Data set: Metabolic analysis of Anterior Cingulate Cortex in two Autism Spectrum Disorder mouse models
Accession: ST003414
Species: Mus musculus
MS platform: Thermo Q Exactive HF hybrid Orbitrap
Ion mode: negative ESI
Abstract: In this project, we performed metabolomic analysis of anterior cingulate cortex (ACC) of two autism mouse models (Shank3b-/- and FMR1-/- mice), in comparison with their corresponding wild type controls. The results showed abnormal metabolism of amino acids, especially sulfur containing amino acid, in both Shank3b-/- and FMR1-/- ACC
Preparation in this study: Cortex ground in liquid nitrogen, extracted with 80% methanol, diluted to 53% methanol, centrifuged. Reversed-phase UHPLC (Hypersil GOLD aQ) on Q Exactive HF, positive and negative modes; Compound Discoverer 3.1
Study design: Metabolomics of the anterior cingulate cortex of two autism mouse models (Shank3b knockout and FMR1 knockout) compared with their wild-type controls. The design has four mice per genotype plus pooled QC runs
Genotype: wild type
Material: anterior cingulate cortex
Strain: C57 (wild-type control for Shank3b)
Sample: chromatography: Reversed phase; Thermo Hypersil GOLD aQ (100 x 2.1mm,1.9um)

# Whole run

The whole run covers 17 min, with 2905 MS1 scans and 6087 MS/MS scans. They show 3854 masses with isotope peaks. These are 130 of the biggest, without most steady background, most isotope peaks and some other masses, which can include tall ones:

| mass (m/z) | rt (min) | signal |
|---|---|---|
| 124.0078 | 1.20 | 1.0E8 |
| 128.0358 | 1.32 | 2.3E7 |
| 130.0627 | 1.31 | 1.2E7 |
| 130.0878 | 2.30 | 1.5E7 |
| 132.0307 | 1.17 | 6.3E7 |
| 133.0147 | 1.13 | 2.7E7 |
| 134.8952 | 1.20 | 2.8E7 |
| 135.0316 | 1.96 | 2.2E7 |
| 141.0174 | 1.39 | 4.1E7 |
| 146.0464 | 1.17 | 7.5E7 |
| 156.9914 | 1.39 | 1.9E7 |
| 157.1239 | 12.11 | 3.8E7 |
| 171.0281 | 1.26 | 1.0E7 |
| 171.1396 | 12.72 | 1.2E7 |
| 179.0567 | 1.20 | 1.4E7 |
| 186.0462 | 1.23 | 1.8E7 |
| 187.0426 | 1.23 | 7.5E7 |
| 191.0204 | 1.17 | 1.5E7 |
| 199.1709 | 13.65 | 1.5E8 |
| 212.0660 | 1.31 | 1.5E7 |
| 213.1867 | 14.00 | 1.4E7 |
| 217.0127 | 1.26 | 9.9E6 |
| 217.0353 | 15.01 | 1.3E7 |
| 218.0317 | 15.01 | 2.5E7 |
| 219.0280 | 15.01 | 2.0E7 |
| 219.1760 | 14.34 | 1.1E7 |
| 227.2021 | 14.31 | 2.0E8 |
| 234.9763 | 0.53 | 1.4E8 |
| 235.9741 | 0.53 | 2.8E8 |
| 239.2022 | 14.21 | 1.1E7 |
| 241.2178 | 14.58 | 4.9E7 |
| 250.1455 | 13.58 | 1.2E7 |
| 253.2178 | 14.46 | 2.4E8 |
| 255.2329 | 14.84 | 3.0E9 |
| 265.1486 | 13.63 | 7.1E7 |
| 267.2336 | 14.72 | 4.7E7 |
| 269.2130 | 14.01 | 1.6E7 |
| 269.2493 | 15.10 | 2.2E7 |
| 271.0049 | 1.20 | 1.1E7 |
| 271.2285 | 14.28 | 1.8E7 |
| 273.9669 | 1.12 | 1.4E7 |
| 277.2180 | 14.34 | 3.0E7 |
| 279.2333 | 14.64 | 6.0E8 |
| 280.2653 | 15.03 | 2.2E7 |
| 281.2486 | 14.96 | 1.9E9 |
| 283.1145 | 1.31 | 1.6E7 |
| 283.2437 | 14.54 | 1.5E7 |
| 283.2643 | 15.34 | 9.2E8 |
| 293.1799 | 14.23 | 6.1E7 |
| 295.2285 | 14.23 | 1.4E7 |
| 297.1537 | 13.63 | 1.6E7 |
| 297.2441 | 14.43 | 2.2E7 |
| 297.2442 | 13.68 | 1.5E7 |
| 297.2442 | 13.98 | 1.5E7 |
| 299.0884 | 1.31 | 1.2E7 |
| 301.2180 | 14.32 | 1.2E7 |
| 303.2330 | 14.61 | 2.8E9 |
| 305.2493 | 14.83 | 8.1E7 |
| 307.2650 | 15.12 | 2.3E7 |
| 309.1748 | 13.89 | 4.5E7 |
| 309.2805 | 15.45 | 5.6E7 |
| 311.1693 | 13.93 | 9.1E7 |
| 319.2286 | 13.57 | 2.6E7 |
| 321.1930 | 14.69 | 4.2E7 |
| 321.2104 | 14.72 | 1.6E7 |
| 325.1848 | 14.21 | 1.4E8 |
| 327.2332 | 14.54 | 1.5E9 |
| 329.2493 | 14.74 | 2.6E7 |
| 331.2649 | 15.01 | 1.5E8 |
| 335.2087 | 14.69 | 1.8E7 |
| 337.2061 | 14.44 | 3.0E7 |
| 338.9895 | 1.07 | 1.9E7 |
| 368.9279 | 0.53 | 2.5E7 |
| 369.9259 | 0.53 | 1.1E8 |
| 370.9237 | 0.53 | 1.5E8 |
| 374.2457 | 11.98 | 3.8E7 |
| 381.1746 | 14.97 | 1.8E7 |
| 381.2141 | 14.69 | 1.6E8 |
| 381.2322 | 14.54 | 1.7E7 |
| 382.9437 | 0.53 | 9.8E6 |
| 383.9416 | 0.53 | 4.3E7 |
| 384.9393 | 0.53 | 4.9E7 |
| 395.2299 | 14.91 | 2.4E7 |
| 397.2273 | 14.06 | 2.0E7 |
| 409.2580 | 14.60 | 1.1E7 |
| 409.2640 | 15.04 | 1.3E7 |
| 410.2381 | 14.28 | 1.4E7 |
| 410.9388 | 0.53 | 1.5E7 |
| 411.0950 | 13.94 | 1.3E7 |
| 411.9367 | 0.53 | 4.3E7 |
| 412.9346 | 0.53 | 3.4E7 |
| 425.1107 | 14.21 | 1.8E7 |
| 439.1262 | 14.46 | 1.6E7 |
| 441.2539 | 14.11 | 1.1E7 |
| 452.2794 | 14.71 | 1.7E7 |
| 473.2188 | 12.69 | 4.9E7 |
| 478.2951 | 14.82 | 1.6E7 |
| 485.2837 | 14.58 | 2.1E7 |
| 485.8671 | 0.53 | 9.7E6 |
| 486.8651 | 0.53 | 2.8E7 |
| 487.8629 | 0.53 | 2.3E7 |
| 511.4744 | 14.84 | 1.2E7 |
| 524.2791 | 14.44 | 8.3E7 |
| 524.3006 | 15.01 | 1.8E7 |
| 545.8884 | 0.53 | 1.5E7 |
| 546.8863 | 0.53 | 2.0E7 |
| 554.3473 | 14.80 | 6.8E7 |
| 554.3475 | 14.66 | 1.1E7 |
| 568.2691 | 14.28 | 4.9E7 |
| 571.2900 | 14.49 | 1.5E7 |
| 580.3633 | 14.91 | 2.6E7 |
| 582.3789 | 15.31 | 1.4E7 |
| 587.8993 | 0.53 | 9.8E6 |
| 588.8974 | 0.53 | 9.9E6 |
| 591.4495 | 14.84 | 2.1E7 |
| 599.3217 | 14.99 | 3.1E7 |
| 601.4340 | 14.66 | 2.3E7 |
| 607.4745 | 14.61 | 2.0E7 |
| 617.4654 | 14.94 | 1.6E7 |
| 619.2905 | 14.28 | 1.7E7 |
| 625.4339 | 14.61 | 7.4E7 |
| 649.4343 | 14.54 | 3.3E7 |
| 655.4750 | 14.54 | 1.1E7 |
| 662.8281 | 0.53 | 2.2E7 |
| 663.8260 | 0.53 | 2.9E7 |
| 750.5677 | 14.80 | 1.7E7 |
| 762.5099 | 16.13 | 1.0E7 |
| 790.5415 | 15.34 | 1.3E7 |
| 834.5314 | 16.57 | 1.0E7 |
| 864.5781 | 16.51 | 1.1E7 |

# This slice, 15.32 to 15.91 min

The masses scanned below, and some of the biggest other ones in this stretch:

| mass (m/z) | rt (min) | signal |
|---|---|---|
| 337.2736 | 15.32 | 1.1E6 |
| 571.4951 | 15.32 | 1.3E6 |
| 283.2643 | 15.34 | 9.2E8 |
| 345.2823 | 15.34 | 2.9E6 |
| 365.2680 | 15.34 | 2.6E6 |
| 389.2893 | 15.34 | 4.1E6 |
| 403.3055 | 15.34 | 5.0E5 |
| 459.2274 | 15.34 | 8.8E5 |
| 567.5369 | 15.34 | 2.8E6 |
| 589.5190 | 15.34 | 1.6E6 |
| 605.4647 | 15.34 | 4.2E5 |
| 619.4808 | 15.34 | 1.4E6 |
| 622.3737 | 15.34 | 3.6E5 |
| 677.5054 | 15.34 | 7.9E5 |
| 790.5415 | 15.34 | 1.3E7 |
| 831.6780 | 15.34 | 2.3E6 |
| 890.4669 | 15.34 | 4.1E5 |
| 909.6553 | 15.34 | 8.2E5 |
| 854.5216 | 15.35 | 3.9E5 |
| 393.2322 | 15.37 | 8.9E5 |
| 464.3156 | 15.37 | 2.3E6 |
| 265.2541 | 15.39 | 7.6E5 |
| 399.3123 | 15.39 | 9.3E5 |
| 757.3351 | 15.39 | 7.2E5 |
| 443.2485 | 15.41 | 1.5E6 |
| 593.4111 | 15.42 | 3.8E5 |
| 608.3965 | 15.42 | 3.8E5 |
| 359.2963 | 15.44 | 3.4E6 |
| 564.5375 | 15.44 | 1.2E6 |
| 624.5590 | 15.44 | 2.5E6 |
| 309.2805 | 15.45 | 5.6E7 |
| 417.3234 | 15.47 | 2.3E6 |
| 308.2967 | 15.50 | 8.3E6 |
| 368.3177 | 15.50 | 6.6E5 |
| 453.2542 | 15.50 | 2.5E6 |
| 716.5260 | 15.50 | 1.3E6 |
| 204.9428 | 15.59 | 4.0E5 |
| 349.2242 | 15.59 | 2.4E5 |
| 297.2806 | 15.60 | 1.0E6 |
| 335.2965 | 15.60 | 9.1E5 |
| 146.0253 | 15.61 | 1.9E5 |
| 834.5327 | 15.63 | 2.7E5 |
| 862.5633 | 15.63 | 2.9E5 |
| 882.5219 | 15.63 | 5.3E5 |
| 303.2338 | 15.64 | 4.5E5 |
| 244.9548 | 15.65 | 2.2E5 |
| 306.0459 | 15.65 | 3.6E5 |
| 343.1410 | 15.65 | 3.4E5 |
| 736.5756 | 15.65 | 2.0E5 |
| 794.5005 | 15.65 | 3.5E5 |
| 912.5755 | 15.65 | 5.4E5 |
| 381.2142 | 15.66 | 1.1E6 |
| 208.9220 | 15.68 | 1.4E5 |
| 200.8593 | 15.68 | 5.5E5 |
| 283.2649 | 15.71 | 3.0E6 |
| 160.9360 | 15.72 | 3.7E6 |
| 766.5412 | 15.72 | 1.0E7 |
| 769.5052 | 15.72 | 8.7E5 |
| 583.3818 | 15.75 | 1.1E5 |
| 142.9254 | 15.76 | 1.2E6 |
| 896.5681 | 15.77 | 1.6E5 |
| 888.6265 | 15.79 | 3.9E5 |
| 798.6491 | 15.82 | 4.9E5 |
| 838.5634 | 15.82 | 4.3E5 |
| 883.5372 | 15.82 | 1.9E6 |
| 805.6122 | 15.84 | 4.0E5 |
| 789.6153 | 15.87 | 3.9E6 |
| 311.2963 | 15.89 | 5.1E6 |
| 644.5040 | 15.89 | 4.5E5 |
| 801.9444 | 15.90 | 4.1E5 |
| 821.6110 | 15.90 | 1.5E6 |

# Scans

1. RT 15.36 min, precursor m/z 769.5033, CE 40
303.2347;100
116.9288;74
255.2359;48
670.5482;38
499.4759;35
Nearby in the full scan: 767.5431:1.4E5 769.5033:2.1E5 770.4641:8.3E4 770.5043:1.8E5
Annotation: The ion is C42H74O10P-. A better scan would help confirm this.

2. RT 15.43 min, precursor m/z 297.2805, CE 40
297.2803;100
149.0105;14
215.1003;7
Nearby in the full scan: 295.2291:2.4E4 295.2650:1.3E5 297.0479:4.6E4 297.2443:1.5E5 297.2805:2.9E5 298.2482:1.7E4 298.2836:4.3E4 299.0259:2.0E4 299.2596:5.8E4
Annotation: Best ion formula, uncertain: C19H37O2-. A better scan would help confirm this.

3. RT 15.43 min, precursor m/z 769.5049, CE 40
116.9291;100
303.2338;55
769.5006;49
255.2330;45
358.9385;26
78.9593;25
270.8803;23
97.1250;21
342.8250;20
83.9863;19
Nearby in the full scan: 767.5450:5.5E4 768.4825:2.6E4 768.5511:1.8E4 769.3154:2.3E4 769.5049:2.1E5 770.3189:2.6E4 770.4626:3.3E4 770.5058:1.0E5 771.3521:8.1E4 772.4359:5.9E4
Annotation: Best ion formula, uncertain: C42H74O10P-.

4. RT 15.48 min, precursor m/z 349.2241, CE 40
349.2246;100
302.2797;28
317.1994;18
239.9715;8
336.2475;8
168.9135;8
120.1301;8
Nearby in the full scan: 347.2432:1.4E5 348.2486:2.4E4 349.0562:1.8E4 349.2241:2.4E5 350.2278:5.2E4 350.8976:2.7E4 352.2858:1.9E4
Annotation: Best ion formula, uncertain: C17H33O7-. A better scan would help confirm this.

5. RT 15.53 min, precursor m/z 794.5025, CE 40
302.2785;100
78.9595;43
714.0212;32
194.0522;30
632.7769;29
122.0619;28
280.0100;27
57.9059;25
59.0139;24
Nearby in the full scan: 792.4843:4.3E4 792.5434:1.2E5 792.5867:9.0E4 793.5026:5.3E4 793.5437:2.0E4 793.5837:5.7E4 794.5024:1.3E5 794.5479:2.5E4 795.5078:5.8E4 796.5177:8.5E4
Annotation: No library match. No confident formula.

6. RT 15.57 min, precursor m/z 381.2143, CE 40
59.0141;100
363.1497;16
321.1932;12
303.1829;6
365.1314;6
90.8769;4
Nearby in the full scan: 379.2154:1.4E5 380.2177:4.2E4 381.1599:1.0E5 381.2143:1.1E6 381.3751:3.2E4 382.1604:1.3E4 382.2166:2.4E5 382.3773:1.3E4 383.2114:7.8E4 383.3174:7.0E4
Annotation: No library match. Tentative formulas, best first: C17H33O9- 0.83. Assuming C17H33O9-: fragments: 321.1932 C15H29O7-, 303.1829 C15H27O6-, 59.0141 C2H3O2-. Mass differences fit C2H4O2 to 321.1932.

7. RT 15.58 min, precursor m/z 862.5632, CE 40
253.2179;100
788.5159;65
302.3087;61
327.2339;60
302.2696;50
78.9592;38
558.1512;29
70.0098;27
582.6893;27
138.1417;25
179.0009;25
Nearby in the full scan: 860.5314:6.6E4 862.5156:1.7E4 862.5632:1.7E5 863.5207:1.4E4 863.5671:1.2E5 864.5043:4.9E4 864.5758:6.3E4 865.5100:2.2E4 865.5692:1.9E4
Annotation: Ion C48H81NO10P-, likely [M+CH3COO]- of C46H78NO8P; structure open.

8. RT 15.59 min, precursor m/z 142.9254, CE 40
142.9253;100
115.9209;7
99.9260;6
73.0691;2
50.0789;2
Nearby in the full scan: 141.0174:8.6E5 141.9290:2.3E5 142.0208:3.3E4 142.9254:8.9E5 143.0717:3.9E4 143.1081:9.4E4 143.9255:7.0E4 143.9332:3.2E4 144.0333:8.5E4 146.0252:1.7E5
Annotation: Ion C3BrN2-, likely [M-H]- of C3HBrN2; structure open.

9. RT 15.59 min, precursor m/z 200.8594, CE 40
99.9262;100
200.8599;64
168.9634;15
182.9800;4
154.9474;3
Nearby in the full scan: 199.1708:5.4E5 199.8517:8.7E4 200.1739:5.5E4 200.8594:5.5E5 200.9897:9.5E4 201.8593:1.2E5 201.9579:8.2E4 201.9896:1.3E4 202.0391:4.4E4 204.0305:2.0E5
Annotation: Likely inorganic or metal-containing ion.

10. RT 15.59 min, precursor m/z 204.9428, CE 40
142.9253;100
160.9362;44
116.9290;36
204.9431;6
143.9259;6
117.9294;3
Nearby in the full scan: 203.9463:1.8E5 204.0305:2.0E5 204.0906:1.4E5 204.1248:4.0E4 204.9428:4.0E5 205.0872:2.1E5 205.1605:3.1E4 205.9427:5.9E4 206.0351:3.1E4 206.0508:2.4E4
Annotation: Likely inorganic or metal-containing ion.

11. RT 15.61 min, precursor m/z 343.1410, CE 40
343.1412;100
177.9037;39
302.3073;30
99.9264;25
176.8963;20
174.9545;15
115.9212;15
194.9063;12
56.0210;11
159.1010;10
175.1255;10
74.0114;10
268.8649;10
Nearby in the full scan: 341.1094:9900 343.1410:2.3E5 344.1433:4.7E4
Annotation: Likely metal adduct ion. A better scan would help confirm this.

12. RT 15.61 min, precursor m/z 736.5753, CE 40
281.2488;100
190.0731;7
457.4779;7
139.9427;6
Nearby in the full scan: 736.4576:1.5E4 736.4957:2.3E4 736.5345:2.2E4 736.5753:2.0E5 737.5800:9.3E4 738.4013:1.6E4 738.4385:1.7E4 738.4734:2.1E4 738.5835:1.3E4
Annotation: Best ion formula, uncertain: C43H78NO8-.
Annotated peaks:
- m/z 457.4779 C33H61-
- m/z 281.2488 C18H33O2-
- m/z 190.0731 C7H12NO5-

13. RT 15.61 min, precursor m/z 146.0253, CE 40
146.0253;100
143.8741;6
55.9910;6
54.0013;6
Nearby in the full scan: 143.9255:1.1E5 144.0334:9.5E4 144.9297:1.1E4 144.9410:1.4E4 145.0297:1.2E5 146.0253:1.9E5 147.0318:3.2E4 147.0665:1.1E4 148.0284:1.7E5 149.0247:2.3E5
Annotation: Ion C8H4NO2-, likely [M-H]- of C8H5NO2; structure open.

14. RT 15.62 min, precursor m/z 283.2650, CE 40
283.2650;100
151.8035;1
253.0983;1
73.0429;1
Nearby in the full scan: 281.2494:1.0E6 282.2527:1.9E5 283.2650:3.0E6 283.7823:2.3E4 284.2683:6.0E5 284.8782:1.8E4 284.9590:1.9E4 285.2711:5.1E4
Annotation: Best ion formula, uncertain: C18H35O2-. Possibly formed in the source.

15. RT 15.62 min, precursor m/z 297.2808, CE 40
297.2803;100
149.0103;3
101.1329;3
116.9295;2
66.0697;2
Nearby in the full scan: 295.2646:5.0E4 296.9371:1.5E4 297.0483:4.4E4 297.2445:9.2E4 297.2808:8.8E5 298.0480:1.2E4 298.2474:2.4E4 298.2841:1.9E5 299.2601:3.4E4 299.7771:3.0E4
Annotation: Best ion formula, uncertain: C19H37O2-.

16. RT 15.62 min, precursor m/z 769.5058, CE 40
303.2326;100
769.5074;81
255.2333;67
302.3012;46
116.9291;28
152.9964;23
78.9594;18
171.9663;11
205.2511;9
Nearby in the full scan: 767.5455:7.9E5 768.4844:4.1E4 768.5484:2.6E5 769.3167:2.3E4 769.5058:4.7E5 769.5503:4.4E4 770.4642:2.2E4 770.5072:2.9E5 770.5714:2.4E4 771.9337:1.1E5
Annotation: Lipid: PG 16:0_20:4 (C42H75O10P, [M-H]-).
Annotated peaks:
- m/z 769.5074 C42H74O10P- (precursor)
- m/z 255.2333 C16H31O2-
- m/z 152.9964 C3H6O5P-
- m/z 78.9594 O3P-

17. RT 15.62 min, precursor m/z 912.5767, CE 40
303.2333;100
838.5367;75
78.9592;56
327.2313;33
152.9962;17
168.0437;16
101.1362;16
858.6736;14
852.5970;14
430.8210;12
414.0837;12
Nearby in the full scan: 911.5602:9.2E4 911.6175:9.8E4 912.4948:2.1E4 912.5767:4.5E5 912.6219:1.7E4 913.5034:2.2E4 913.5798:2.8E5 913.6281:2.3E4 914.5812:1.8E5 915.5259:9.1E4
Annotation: Likely the lipid PC 42:10 (C50H80NO8P, [M+CH3COO]-).
Annotated peaks:
- m/z 327.2313 C15H36O5P-
- m/z 303.2333 C20H31O2-
- m/z 168.0437 C4H11NO4P-
- m/z 152.9962 C3H6O5P-
- m/z 78.9592 O3P-

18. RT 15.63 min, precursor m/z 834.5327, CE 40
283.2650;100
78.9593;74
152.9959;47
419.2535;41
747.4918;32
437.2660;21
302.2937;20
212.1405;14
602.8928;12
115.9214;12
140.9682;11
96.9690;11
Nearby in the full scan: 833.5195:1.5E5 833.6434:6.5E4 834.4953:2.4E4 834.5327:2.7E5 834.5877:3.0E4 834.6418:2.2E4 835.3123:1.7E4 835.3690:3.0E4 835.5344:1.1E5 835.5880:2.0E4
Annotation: Ion C46H77NO10P-, likely [M-H]- of C46H78NO10P; structure open. Likely class: Glycerophospholipids.
Annotated peaks:
- m/z 283.2650 C18H35O2-
- m/z 152.9959 C3H6O5P-
- m/z 96.9690 H2O4P-
- m/z 78.9593 O3P-

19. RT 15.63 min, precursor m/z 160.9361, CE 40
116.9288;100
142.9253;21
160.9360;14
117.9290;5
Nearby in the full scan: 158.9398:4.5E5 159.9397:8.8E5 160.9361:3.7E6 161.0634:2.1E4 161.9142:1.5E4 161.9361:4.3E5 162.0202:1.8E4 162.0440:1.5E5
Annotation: Likely inorganic or metal-containing ion.

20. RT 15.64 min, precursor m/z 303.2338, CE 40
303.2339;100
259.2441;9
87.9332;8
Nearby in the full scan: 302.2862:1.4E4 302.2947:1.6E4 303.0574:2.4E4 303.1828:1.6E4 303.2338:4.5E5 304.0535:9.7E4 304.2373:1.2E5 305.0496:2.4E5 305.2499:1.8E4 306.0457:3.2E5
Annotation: Ion C20H31O2-, likely [M-H]- of C20H32O2; structure open. Likely class: Fatty Acyls. A better scan would help confirm this.
Annotated peaks:
- m/z 303.2339 C20H31O2- (precursor)
- m/z 259.2441 C19H31-

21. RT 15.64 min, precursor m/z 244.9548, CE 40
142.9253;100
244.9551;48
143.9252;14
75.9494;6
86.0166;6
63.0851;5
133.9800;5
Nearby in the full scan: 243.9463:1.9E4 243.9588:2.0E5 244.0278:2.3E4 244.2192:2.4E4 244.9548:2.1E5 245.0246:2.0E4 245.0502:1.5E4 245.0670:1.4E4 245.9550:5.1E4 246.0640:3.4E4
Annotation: Likely inorganic or metal-containing ion.

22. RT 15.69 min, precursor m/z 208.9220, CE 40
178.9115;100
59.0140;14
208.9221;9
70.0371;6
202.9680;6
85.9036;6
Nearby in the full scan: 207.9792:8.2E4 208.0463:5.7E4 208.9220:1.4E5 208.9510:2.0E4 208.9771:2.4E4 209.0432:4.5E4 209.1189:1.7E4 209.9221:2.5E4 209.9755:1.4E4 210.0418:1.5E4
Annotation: Likely inorganic or metal-containing ion. A better scan would help confirm this.

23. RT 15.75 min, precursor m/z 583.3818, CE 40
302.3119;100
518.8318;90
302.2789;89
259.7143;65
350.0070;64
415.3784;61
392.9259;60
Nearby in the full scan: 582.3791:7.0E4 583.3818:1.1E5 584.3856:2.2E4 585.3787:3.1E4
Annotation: Best ion formula, uncertain: C28H57NO9P-. What was isolated is the M+1 isotope of that ion.

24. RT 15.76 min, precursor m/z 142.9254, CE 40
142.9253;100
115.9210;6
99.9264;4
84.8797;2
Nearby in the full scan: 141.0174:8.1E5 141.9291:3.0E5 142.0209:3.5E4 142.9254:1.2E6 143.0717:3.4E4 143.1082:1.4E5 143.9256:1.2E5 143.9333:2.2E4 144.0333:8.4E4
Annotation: Best ion formula, uncertain: C3BrN2-. A better scan would help confirm this.

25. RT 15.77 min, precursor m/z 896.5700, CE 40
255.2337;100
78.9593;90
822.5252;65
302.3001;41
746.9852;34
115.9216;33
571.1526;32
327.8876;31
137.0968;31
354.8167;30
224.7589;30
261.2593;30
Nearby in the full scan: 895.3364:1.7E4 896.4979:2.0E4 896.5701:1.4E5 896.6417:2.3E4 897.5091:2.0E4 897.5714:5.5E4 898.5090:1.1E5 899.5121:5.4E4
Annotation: Tentatively the lipid PS 40:5 (C46H80NO10P, [M+CH3COO]-). A better scan would help confirm this.
Annotated peaks:
- m/z 261.2593 C19H33-
- m/z 255.2337 C16H31O2-
- m/z 137.0968 C9H13O-
- m/z 78.9593 O3P-

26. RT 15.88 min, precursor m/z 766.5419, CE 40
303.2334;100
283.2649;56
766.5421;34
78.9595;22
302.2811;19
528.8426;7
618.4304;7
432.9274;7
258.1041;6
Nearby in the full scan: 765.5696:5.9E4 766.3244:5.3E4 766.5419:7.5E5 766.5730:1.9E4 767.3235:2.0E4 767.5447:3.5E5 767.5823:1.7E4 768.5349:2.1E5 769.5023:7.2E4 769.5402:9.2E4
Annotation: Lipid PE 38:4 (C43H78NO8P, [M-H]-); chains and positions are not fixed.
Annotated peaks:
- m/z 766.5421 C43H77NO8P- (precursor)
- m/z 618.4304 C36H61NO5P-
- m/z 303.2334 C20H31O2-
- m/z 283.2649 C18H35O2-
- m/z 78.9595 O3P-

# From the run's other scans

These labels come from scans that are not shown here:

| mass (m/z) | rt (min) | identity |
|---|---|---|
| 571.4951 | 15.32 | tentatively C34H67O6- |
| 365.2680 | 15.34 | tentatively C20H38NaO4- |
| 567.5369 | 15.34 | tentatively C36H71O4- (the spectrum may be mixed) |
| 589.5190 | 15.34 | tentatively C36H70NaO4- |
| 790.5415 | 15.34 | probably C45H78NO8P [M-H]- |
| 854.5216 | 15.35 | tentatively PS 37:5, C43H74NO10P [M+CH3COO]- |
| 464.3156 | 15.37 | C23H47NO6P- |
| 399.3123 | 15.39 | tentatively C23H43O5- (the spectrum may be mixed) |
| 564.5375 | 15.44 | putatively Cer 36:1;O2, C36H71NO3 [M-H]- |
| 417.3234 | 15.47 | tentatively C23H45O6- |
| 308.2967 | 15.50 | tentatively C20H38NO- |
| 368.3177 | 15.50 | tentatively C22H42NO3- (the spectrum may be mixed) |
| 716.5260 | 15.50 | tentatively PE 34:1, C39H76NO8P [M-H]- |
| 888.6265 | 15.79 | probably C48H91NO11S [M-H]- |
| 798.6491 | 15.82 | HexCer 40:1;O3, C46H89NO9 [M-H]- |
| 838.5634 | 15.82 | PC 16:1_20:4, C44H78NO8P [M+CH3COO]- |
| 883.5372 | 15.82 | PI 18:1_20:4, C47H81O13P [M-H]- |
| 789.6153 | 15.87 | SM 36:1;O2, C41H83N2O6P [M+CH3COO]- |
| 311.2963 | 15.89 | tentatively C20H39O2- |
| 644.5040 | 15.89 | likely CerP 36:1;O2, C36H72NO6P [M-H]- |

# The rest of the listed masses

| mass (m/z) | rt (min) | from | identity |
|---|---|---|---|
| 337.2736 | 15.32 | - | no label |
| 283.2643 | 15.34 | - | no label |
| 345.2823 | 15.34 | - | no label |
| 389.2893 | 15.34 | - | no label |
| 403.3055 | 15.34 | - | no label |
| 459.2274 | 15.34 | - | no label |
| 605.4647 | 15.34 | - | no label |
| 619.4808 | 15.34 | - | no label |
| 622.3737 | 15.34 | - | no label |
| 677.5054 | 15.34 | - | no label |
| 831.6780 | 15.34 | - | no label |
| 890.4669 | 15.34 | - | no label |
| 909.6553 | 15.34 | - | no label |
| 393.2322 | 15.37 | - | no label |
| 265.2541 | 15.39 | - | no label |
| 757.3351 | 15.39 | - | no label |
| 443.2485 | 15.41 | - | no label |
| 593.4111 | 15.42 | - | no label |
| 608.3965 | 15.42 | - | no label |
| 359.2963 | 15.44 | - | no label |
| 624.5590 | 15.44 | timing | probably [M+CH3COO]- of the molecule that gives 564.5375 (putatively Cer 36:1;O2) |
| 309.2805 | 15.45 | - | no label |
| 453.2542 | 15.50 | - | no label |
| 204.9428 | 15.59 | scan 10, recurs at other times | probably an inorganic or metal-containing ion (perhaps background, or a peak's tail) |
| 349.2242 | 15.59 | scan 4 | tentatively C17H33O7- |
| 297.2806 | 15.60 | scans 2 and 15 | tentatively C19H37O2- |
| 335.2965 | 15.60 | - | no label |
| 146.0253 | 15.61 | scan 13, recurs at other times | probably C8H5NO2 [M-H]- (perhaps background, or a peak's tail) |
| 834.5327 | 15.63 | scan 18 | probably C46H78NO10P [M-H]- |
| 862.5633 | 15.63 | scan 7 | probably C46H78NO8P [M+CH3COO]- |
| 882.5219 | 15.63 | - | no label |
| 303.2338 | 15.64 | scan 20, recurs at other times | probably C20H32O2 [M-H]- (perhaps background, or a peak's tail) |
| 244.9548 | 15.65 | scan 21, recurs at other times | probably an inorganic or metal-containing ion (perhaps background, or a peak's tail) |
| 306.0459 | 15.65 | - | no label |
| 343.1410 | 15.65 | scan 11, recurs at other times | probably a metal adduct ion (perhaps background, or a peak's tail) |
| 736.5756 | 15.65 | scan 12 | tentatively C43H78NO8- |
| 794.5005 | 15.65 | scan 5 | no label |
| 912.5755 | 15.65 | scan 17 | likely PC 42:10, C50H80NO8P [M+CH3COO]- |
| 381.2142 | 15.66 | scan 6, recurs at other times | no label (perhaps background, or a peak's tail) |
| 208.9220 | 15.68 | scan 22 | probably an inorganic or metal-containing ion |
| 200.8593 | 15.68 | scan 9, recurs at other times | probably an inorganic or metal-containing ion (perhaps background, or a peak's tail) |
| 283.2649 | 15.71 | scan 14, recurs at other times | tentatively C18H35O2- (perhaps background, or a peak's tail) |
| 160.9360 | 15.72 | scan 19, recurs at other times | probably an inorganic or metal-containing ion (perhaps background, or a peak's tail) |
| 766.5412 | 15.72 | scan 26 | PE 38:4, C43H78NO8P [M-H]- |
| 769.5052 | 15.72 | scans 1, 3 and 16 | PG 16:0_20:4 or its isomer BMP, C42H75O10P [M-H]- |
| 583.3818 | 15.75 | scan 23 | perhaps an isotope peak of C28H57NO9P- |
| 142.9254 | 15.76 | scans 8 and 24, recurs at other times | probably C3HBrN2 [M-H]- (perhaps background, or a peak's tail) |
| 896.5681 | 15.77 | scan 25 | tentatively PS 40:5, C46H80NO10P [M+CH3COO]- |
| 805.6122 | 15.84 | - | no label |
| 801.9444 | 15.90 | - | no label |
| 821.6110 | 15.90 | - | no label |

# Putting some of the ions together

- At 15.44 min, 2 masses probably come from one molecule, putatively Cer 36:1;O2 (C36H71NO3): 564.5375 [M-H]- and 624.5590 [M+CH3COO]-.